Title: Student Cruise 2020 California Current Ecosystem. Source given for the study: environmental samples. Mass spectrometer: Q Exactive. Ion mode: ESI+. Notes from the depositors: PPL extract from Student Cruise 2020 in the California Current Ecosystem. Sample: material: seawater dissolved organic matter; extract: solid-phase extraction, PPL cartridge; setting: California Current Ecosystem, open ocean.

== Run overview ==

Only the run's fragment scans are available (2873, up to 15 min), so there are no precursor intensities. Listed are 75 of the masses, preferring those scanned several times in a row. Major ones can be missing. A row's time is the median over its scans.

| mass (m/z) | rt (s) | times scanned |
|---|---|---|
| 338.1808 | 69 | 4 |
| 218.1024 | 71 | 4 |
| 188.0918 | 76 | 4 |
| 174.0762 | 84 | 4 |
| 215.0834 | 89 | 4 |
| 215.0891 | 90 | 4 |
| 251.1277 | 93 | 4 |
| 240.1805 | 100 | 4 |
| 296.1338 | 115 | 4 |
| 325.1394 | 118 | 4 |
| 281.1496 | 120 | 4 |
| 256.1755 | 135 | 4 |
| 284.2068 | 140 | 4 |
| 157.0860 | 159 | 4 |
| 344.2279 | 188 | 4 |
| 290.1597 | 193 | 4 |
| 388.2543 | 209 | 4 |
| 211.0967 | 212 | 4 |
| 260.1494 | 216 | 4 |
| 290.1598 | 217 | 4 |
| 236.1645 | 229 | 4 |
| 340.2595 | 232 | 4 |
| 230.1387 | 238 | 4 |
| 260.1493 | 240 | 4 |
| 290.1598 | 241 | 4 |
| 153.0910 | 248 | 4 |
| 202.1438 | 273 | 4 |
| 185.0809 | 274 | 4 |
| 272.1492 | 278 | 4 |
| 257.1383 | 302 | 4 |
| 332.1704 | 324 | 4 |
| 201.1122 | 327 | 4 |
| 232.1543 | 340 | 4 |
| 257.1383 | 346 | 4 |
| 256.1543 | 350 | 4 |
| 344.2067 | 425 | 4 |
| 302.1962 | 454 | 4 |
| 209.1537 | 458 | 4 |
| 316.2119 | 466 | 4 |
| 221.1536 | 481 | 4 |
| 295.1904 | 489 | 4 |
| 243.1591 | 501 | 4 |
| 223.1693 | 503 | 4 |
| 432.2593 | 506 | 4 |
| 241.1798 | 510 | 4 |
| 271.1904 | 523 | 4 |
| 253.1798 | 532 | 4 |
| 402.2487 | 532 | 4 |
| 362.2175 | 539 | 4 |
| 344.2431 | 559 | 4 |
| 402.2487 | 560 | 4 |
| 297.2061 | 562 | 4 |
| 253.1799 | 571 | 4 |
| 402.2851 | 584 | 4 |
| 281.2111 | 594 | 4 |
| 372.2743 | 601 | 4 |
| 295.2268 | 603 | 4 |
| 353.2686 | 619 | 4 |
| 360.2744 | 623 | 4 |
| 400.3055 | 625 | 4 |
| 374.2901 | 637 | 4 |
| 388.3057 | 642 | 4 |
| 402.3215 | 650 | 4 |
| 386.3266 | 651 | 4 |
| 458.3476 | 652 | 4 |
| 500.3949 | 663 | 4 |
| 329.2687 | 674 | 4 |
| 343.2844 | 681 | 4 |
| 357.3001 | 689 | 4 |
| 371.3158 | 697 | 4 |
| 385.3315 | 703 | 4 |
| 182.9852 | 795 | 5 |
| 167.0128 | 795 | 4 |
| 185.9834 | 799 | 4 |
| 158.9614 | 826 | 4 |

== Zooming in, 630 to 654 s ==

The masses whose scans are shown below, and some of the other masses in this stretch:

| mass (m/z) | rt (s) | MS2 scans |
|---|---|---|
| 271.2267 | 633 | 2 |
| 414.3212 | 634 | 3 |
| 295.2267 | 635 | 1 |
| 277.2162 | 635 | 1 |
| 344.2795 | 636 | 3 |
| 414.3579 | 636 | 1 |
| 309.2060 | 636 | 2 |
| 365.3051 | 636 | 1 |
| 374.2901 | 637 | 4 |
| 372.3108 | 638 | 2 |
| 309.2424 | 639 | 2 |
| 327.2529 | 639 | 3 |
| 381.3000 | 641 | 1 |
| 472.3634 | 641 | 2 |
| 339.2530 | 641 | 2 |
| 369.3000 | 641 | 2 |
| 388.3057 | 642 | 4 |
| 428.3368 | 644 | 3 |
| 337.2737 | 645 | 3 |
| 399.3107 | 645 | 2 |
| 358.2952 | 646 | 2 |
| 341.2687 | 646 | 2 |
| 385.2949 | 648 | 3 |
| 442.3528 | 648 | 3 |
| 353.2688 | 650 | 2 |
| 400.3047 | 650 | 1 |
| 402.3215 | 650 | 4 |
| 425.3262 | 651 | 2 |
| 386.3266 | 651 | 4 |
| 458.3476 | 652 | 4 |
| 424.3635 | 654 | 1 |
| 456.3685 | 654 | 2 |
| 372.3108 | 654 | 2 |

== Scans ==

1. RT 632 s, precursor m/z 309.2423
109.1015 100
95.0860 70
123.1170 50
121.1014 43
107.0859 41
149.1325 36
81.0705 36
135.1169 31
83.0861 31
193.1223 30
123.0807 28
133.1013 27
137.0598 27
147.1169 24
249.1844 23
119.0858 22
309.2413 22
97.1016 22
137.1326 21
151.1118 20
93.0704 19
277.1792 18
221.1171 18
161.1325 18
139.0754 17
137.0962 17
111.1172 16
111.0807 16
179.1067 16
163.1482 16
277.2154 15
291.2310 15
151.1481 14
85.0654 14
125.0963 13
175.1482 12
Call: The ion is C19H33O3+. Confidence 0.99.
Assigned peaks:
  81.0705: C6H9+
  83.0861: C6H11+
  85.0654: C5H9O+
  93.0704: C7H9+
  95.0860: C7H11+
  97.1016: C7H13+
  107.0859: C8H11+
  109.1015: C8H13+
  111.0807: C7H11O+
  111.1172: C8H15+
  119.0858: C9H11+
  137.0598: C8H9O2+
  137.1326: C10H17+
  139.0754: C8H11O2+
  147.1169: C11H15+
  149.1325: C11H17+
  151.1118: C10H15O+
  151.1481: C11H19+
  161.1325: C12H17+
  163.1482: C12H19+
  175.1482: C13H19+
  179.1067: C11H15O2+
  193.1223: C12H17O2+
  309.2413: precursor

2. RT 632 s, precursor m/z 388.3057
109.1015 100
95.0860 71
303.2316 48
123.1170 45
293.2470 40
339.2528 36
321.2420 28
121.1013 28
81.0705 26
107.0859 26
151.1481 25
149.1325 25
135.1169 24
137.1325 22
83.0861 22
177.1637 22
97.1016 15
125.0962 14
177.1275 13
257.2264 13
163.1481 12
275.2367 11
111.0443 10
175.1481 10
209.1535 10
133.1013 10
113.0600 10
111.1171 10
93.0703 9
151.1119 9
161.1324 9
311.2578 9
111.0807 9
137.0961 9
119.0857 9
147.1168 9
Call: Likely formula C21H38O5 ([M+NH4]+, ion C21H42NO5+). Confidence 0.91.
Assigned peaks:
  81.0705: C6H9+
  83.0861: C6H11+
  93.0703: C7H9+
  95.0860: C7H11+
  97.1016: C7H13+
  107.0859: C8H11+
  109.1015: C8H13+
  111.0443: C6H7O2+
  111.0807: C7H11O+
  111.1171: C8H15+
  113.0600: C6H9O2+
  119.0857: C9H11+
  137.1325: C10H17+
  147.1168: C11H15+
  149.1325: C11H17+
  151.1119: C10H15O+
  151.1481: C11H19+
  161.1324: C12H17+
  163.1481: C12H19+
  175.1481: C13H19+
  177.1275: C12H17O+
  177.1637: C13H21+
  209.1535: C13H21O2+
  257.2264: C19H29+

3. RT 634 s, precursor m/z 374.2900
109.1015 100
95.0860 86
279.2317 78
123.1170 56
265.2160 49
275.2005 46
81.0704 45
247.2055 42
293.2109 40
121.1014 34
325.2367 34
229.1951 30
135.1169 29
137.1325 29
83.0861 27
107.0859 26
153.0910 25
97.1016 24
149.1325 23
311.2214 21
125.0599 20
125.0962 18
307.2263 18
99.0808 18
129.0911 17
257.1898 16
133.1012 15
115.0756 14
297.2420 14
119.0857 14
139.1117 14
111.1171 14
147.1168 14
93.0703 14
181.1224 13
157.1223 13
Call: Likely formula C20H36O5 ([M+NH4]+, ion C20H40NO5+). Confidence 0.96.
Assigned peaks:
  81.0704: C6H9+
  83.0861: C6H11+
  93.0703: C7H9+
  95.0860: C7H11+
  97.1016: C7H13+
  99.0808: C6H11O+
  107.0859: C8H11+
  109.1015: C8H13+
  111.1171: C8H15+
  115.0756: C6H11O2+
  119.0857: C9H11+
  125.0599: C7H9O2+
  129.0911: C7H13O2+
  137.1325: C10H17+
  139.1117: C9H15O+
  147.1168: C11H15+
  149.1325: C11H17+
  153.0910: C9H13O2+
  157.1223: C9H17O2+
  181.1224: C11H17O2+
  229.1951: C17H25+
  247.2055: C17H27O+
  257.1898: C18H25O+
  265.2160: C17H29O2+
  275.2005: C18H27O2+

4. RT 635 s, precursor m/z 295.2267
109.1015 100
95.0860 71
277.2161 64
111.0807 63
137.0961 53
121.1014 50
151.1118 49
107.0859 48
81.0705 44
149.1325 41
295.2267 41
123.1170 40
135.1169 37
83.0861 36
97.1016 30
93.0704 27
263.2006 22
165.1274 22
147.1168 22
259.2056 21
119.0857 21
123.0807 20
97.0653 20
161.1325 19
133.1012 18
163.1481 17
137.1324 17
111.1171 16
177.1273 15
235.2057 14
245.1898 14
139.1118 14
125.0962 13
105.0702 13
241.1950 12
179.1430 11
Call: The ion is C18H31O3+. Confidence 1.00.
Assigned peaks:
  81.0705: C6H9+
  83.0861: C6H11+
  93.0704: C7H9+
  95.0860: C7H11+
  97.0653: C6H9O+
  97.1016: C7H13+
  105.0702: C8H9+
  107.0859: C8H11+
  109.1015: C8H13+
  111.0807: C7H11O+
  111.1171: C8H15+
  119.0857: C9H11+
  137.1324: C10H17+
  139.1118: C9H15O+
  147.1168: C11H15+
  149.1325: C11H17+
  151.1118: C10H15O+
  161.1325: C12H17+
  163.1481: C12H19+
  165.1274: C11H17O+
  177.1273: C12H17O+
  179.1430: C12H19O+
  235.2057: C16H27O+
  241.1950: C18H25+
  245.1898: C17H25O+
  259.2056: C18H27O+
  263.2006: C17H27O2+
  277.2161: C18H29O2+
  295.2267: precursor

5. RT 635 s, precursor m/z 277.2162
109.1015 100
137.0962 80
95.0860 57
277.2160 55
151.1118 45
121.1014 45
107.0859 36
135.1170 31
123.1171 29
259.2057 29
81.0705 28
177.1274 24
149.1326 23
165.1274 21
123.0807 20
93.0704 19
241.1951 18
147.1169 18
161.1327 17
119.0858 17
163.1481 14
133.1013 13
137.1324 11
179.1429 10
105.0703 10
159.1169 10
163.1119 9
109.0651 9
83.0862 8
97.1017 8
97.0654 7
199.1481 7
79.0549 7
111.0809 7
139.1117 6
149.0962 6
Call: The ion is C18H29O2+. Confidence 1.00.
Assigned peaks:
  79.0549: C6H7+
  81.0705: C6H9+
  83.0862: C6H11+
  93.0704: C7H9+
  95.0860: C7H11+
  97.0654: C6H9O+
  97.1017: C7H13+
  105.0703: C8H9+
  107.0859: C8H11+
  109.0651: C7H9O+
  109.1015: C8H13+
  111.0809: C7H11O+
  119.0858: C9H11+
  137.1324: C10H17+
  139.1117: C9H15O+
  147.1169: C11H15+
  149.0962: C10H13O+
  149.1326: C11H17+
  151.1118: C10H15O+
  159.1169: C12H15+
  161.1327: C12H17+
  163.1119: C11H15O+
  163.1481: C12H19+
  165.1274: C11H17O+
  177.1274: C12H17O+
  179.1429: C12H19O+
  199.1481: C15H19+
  241.1951: C18H25+
  259.2057: C18H27O+
  277.2160: precursor

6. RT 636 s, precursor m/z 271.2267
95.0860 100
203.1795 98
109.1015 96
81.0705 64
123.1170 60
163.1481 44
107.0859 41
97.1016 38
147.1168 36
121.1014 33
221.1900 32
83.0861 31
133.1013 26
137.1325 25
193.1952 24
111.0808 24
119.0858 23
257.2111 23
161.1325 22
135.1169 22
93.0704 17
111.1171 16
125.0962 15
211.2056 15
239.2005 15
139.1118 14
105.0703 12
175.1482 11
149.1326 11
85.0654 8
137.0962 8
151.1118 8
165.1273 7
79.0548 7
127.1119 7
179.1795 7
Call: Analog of FA 16:1 methyl ester; mass difference +1.9793, +O -CH2. That gives C16H30O3 ([M+H]+). The link is tentative.
Assigned peaks:
  81.0705: C6H9+
  83.0861: C6H11+
  85.0654: C5H9O+
  93.0704: C7H9+
  95.0860: C7H11+
  97.1016: C7H13+
  107.0859: C8H11+
  109.1015: C8H13+
  111.0808: C7H11O+
  111.1171: C8H15+
  127.1119: C8H15O+
  137.1325: C10H17+
  139.1118: C9H15O+
  149.1326: C11H17+
  221.1900: C15H25O+
  239.2005: C15H27O2+

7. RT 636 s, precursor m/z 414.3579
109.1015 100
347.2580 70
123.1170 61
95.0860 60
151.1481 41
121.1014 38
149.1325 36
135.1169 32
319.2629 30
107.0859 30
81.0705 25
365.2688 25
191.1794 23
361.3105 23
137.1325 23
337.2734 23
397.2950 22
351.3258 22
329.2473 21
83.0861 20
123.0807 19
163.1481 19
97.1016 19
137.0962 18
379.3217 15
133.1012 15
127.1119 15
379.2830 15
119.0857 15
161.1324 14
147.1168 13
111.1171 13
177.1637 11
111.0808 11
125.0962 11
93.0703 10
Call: Likely formula C24H44O4 ([M+NH4]+, ion C24H48NO4+). Confidence 0.96.
Assigned peaks:
  81.0705: C6H9+
  83.0861: C6H11+
  93.0703: C7H9+
  95.0860: C7H11+
  97.1016: C7H13+
  107.0859: C8H11+
  109.1015: C8H13+
  111.0808: C7H11O+
  111.1171: C8H15+
  119.0857: C9H11+
  127.1119: C8H15O+
  137.1325: C10H17+
  147.1168: C11H15+
  149.1325: C11H17+
  151.1481: C11H19+
  161.1324: C12H17+
  163.1481: C12H19+
  177.1637: C13H21+
  191.1794: C14H23+
  351.3258: C23H43O2+
  361.3105: C24H41O2+
  379.3217: C24H43O3+

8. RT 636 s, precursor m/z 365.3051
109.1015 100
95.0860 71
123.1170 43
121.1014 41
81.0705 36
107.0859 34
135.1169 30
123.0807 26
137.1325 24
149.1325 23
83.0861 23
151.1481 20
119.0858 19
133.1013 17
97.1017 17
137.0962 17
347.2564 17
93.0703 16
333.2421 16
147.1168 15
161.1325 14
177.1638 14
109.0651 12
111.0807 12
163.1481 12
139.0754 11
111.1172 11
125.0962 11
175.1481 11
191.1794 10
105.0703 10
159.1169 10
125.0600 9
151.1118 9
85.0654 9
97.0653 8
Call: The ion is C23H41O3+. Confidence 1.00. Likely class: Glycerolipids.
Assigned peaks:
  81.0705: C6H9+
  83.0861: C6H11+
  85.0654: C5H9O+
  93.0703: C7H9+
  95.0860: C7H11+
  97.0653: C6H9O+
  97.1017: C7H13+
  105.0703: C8H9+
  107.0859: C8H11+
  109.0651: C7H9O+
  109.1015: C8H13+
  111.0807: C7H11O+
  111.1172: C8H15+
  119.0858: C9H11+
  125.0600: C7H9O2+
  137.1325: C10H17+
  139.0754: C8H11O2+
  147.1168: C11H15+
  149.1325: C11H17+
  151.1118: C10H15O+
  151.1481: C11H19+
  159.1169: C12H15+
  161.1325: C12H17+
  163.1481: C12H19+
  175.1481: C13H19+
  177.1638: C13H21+
  191.1794: C14H23+

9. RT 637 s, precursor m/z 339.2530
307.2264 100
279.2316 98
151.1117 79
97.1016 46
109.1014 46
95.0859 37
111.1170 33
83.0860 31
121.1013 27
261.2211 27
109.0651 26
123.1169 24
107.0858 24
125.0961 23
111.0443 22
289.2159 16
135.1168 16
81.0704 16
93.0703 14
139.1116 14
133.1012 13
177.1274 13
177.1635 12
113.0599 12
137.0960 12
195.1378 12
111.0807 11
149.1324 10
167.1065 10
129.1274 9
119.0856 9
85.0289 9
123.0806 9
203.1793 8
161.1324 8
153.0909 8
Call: Comes out with scan 3, and the two masses fit one molecule, C20H36O5, as [M+NH4]+ there and [M+H-H2O]+ here. That would make the ion C20H35O4+.
Assigned peaks:
  81.0704: C6H9+
  83.0860: C6H11+
  85.0289: C4H5O2+
  93.0703: C7H9+
  95.0859: C7H11+
  97.1016: C7H13+
  107.0858: C8H11+
  109.0651: C7H9O+
  109.1014: C8H13+
  111.0443: C6H7O2+
  111.0807: C7H11O+
  111.1170: C8H15+
  113.0599: C6H9O2+
  119.0856: C9H11+
  129.1274: C8H17O+
  139.1116: C9H15O+
  149.1324: C11H17+
  151.1117: C10H15O+
  153.0909: C9H13O2+
  161.1324: C12H17+
  167.1065: C10H15O2+
  177.1274: C12H17O+
  177.1635: C13H21+
  195.1378: C12H19O2+
  203.1793: C15H23+

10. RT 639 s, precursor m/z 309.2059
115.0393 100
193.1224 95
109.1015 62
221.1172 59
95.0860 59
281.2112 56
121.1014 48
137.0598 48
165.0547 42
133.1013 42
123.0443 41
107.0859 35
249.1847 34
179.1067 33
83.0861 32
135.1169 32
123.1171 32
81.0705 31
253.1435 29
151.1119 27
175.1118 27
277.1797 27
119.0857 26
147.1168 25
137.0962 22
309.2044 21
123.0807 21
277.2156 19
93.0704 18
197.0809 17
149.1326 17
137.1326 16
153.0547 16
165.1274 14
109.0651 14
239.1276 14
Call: The ion is C18H29O4+. Confidence 0.97.
Assigned peaks:
  81.0705: C6H9+
  83.0861: C6H11+
  93.0704: C7H9+
  95.0860: C7H11+
  107.0859: C8H11+
  109.0651: C7H9O+
  109.1015: C8H13+
  115.0393: C5H7O3+
  119.0857: C9H11+
  123.0443: C7H7O2+
  137.0598: C8H9O2+
  137.1326: C10H17+
  147.1168: C11H15+
  149.1326: C11H17+
  151.1119: C10H15O+
  153.0547: C8H9O3+
  165.0547: C9H9O3+
  165.1274: C11H17O+
  175.1118: C12H15O+
  179.1067: C11H15O2+
  193.1224: C12H17O2+
  197.0809: C10H13O4+
  221.1172: C13H17O3+
  239.1276: C13H19O4+
  249.1847: C16H25O2+
  253.1435: C14H21O4+
  277.1797: C17H25O3+
  281.2112: C17H29O3+
  309.2044: precursor

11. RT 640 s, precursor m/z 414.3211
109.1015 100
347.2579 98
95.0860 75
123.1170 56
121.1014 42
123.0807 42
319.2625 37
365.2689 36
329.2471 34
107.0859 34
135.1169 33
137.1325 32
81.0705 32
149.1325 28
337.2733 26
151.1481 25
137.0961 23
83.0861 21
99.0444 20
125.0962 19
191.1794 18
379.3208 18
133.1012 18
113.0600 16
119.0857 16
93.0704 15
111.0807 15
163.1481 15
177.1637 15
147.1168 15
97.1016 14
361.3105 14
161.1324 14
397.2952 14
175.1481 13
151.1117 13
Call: Likely formula C23H40O5 ([M+NH4]+, ion C23H44NO5+). Confidence 0.99.
Assigned peaks:
  81.0705: C6H9+
  83.0861: C6H11+
  93.0704: C7H9+
  95.0860: C7H11+
  97.1016: C7H13+
  99.0444: C5H7O2+
  107.0859: C8H11+
  109.1015: C8H13+
  111.0807: C7H11O+
  113.0600: C6H9O2+
  119.0857: C9H11+
  137.1325: C10H17+
  147.1168: C11H15+
  149.1325: C11H17+
  151.1117: C10H15O+
  151.1481: C11H19+
  161.1324: C12H17+
  163.1481: C12H19+
  175.1481: C13H19+
  177.1637: C13H21+
  191.1794: C14H23+
  365.2689: C22H37O4+
  397.2952: C23H41O5+

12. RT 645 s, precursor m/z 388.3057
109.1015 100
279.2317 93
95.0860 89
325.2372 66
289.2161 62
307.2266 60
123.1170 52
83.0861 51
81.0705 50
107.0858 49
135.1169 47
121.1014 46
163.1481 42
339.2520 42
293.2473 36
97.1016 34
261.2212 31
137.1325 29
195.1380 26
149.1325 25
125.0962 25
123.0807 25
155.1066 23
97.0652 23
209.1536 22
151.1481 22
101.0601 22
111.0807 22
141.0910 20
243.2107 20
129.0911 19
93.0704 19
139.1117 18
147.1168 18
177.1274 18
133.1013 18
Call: Likely formula C21H38O5 ([M+NH4]+, ion C21H42NO5+). Confidence 0.95.
Assigned peaks:
  81.0705: C6H9+
  83.0861: C6H11+
  93.0704: C7H9+
  95.0860: C7H11+
  97.0652: C6H9O+
  97.1016: C7H13+
  101.0601: C5H9O2+
  107.0858: C8H11+
  109.1015: C8H13+
  111.0807: C7H11O+
  129.0911: C7H13O2+
  137.1325: C10H17+
  139.1117: C9H15O+
  141.0910: C8H13O2+
  147.1168: C11H15+
  149.1325: C11H17+
  151.1481: C11H19+
  155.1066: C9H15O2+
  163.1481: C12H19+
  177.1274: C12H17O+
  195.1380: C12H19O2+
  209.1536: C13H21O2+
  243.2107: C18H27+
  261.2212: C18H29O+

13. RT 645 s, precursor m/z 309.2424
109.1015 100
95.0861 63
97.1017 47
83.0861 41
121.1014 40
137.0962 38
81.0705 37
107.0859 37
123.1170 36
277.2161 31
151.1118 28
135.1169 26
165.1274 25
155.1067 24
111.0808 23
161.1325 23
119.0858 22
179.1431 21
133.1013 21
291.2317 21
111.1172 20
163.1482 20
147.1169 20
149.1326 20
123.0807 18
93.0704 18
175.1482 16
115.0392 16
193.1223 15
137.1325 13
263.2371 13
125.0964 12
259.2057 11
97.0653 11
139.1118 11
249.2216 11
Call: The ion is C19H33O3+. Confidence 1.00.
Assigned peaks:
  81.0705: C6H9+
  83.0861: C6H11+
  93.0704: C7H9+
  95.0861: C7H11+
  97.0653: C6H9O+
  97.1017: C7H13+
  107.0859: C8H11+
  109.1015: C8H13+
  111.0808: C7H11O+
  111.1172: C8H15+
  115.0392: C5H7O3+
  119.0858: C9H11+
  137.1325: C10H17+
  139.1118: C9H15O+
  147.1169: C11H15+
  149.1326: C11H17+
  151.1118: C10H15O+
  155.1067: C9H15O2+
  161.1325: C12H17+
  163.1482: C12H19+
  165.1274: C11H17O+
  175.1482: C13H19+
  179.1431: C12H19O+
  193.1223: C12H17O2+
  249.2216: C17H29O+
  259.2057: C18H27O+
  263.2371: C18H31O+
  277.2161: C18H29O2+

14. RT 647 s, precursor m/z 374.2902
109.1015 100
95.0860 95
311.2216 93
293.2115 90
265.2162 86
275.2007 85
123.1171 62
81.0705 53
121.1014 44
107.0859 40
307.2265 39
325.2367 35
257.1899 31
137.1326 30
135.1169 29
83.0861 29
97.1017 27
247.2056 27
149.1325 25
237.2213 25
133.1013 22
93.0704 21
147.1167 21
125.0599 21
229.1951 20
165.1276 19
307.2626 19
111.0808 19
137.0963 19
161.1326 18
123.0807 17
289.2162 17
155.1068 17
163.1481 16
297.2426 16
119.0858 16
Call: Likely formula C20H36O5 ([M+NH4]+, ion C20H40NO5+). Confidence 0.97.
Assigned peaks:
  81.0705: C6H9+
  83.0861: C6H11+
  93.0704: C7H9+
  95.0860: C7H11+
  97.1017: C7H13+
  107.0859: C8H11+
  109.1015: C8H13+
  111.0808: C7H11O+
  119.0858: C9H11+
  125.0599: C7H9O2+
  137.1326: C10H17+
  147.1167: C11H15+
  149.1325: C11H17+
  155.1068: C9H15O2+
  161.1326: C12H17+
  163.1481: C12H19+
  165.1276: C11H17O+
  229.1951: C17H25+
  237.2213: C16H29O+
  247.2056: C17H27O+
  257.1899: C18H25O+
  265.2162: C17H29O2+
  275.2007: C18H27O2+
  289.2162: C19H29O2+
  293.2115: C18H29O3+
  297.2426: C18H33O3+

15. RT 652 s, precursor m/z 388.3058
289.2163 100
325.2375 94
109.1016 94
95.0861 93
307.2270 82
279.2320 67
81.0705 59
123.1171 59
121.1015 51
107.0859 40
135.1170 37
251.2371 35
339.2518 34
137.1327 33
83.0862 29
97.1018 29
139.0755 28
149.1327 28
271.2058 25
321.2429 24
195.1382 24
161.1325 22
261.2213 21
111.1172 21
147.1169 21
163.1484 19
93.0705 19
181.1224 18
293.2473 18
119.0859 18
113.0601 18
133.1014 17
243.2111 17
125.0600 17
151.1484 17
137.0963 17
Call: Likely formula C21H38O5 ([M+NH4]+, ion C21H42NO5+). Confidence 0.95.
Assigned peaks:
  81.0705: C6H9+
  83.0862: C6H11+
  93.0705: C7H9+
  95.0861: C7H11+
  97.1018: C7H13+
  107.0859: C8H11+
  109.1016: C8H13+
  111.1172: C8H15+
  113.0601: C6H9O2+
  119.0859: C9H11+
  125.0600: C7H9O2+
  137.1327: C10H17+
  139.0755: C8H11O2+
  147.1169: C11H15+
  149.1327: C11H17+
  151.1484: C11H19+
  161.1325: C12H17+
  163.1484: C12H19+
  181.1224: C11H17O2+
  195.1382: C12H19O2+
  243.2111: C18H27+
  251.2371: C17H31O+
  261.2213: C18H29O+
  271.2058: C19H27O+
  279.2320: C18H31O2+
  289.2163: C19H29O2+
  307.2270: C19H31O3+
  321.2429: C20H33O3+
  325.2375: C19H33O4+

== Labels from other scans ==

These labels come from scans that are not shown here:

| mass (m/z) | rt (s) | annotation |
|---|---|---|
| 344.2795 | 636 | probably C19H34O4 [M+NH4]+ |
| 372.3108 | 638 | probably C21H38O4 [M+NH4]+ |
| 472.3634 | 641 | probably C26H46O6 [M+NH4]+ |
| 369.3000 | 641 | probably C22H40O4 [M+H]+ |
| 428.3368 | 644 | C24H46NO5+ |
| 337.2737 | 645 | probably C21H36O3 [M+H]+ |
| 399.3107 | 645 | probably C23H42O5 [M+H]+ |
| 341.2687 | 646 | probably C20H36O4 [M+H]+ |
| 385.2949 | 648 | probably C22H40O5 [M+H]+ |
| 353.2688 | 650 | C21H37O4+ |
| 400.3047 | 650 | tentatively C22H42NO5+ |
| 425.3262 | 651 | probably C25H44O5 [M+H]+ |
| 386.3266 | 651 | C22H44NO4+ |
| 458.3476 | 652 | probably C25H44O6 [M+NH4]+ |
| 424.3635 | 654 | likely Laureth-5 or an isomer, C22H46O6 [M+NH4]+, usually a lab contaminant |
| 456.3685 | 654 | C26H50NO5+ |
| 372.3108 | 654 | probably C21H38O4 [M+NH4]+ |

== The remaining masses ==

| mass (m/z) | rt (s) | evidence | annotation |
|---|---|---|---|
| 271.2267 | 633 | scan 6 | probably C16H30O3 [M+H]+ |
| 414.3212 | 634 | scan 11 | probably C23H40O5 [M+NH4]+ |
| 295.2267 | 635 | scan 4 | C18H31O3+ |
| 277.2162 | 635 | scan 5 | C18H29O2+ |
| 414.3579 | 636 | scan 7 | probably C24H44O4 [M+NH4]+ |
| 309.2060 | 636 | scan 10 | C18H29O4+ |
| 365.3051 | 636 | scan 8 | C23H41O3+ |
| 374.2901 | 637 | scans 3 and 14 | probably C20H36O5 [M+NH4]+ |
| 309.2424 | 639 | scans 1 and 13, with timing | probably [M+H-H2O]+ of the molecule that gives 344.2795 (C19H34O4) |
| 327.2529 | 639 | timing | probably [M+H]+ of the molecule that gives 344.2795 (C19H34O4) |
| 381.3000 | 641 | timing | probably [M+H-H2O]+ of the molecule that gives 399.3107 (C23H42O5) |
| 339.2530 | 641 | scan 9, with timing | probably [M+H-H2O]+ of the molecule that gives 374.2901 (C20H36O5) |
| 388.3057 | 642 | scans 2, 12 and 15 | probably C21H38O5 [M+NH4]+ |
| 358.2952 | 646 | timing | probably [M+NH4]+ of the molecule that gives 341.2687 (C20H36O4) |
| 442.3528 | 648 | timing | probably [M+NH4]+ of the molecule that gives 425.3262 (C25H44O5) |
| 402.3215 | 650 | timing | probably [M+NH4]+ of the molecule that gives 385.2949 (C22H40O5) |

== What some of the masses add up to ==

- At 636 s, 3 masses probably come from one molecule, C19H34O4: 344.2795 [M+NH4]+, 327.2529 [M+H]+ and 309.2424 [M+H-H2O]+.
- At 637 s, 2 masses probably come from one molecule, C20H36O5: 374.2901 [M+NH4]+ and 339.2530 [M+H-H2O]+.
- At 645 s, 2 masses probably come from one molecule, C23H42O5: 399.3107 [M+H]+ and 381.3000 [M+H-H2O]+.
- At 646 s, 2 masses probably come from one molecule, C20H36O4: 341.2687 [M+H]+ and 358.2952 [M+NH4]+.
- At 648 s, 2 masses probably come from one molecule, C22H40O5: 385.2949 [M+H]+ and 402.3215 [M+NH4]+.
- At 651 s, 2 masses probably come from one molecule, C25H44O5: 425.3262 [M+H]+ and 442.3528 [M+NH4]+.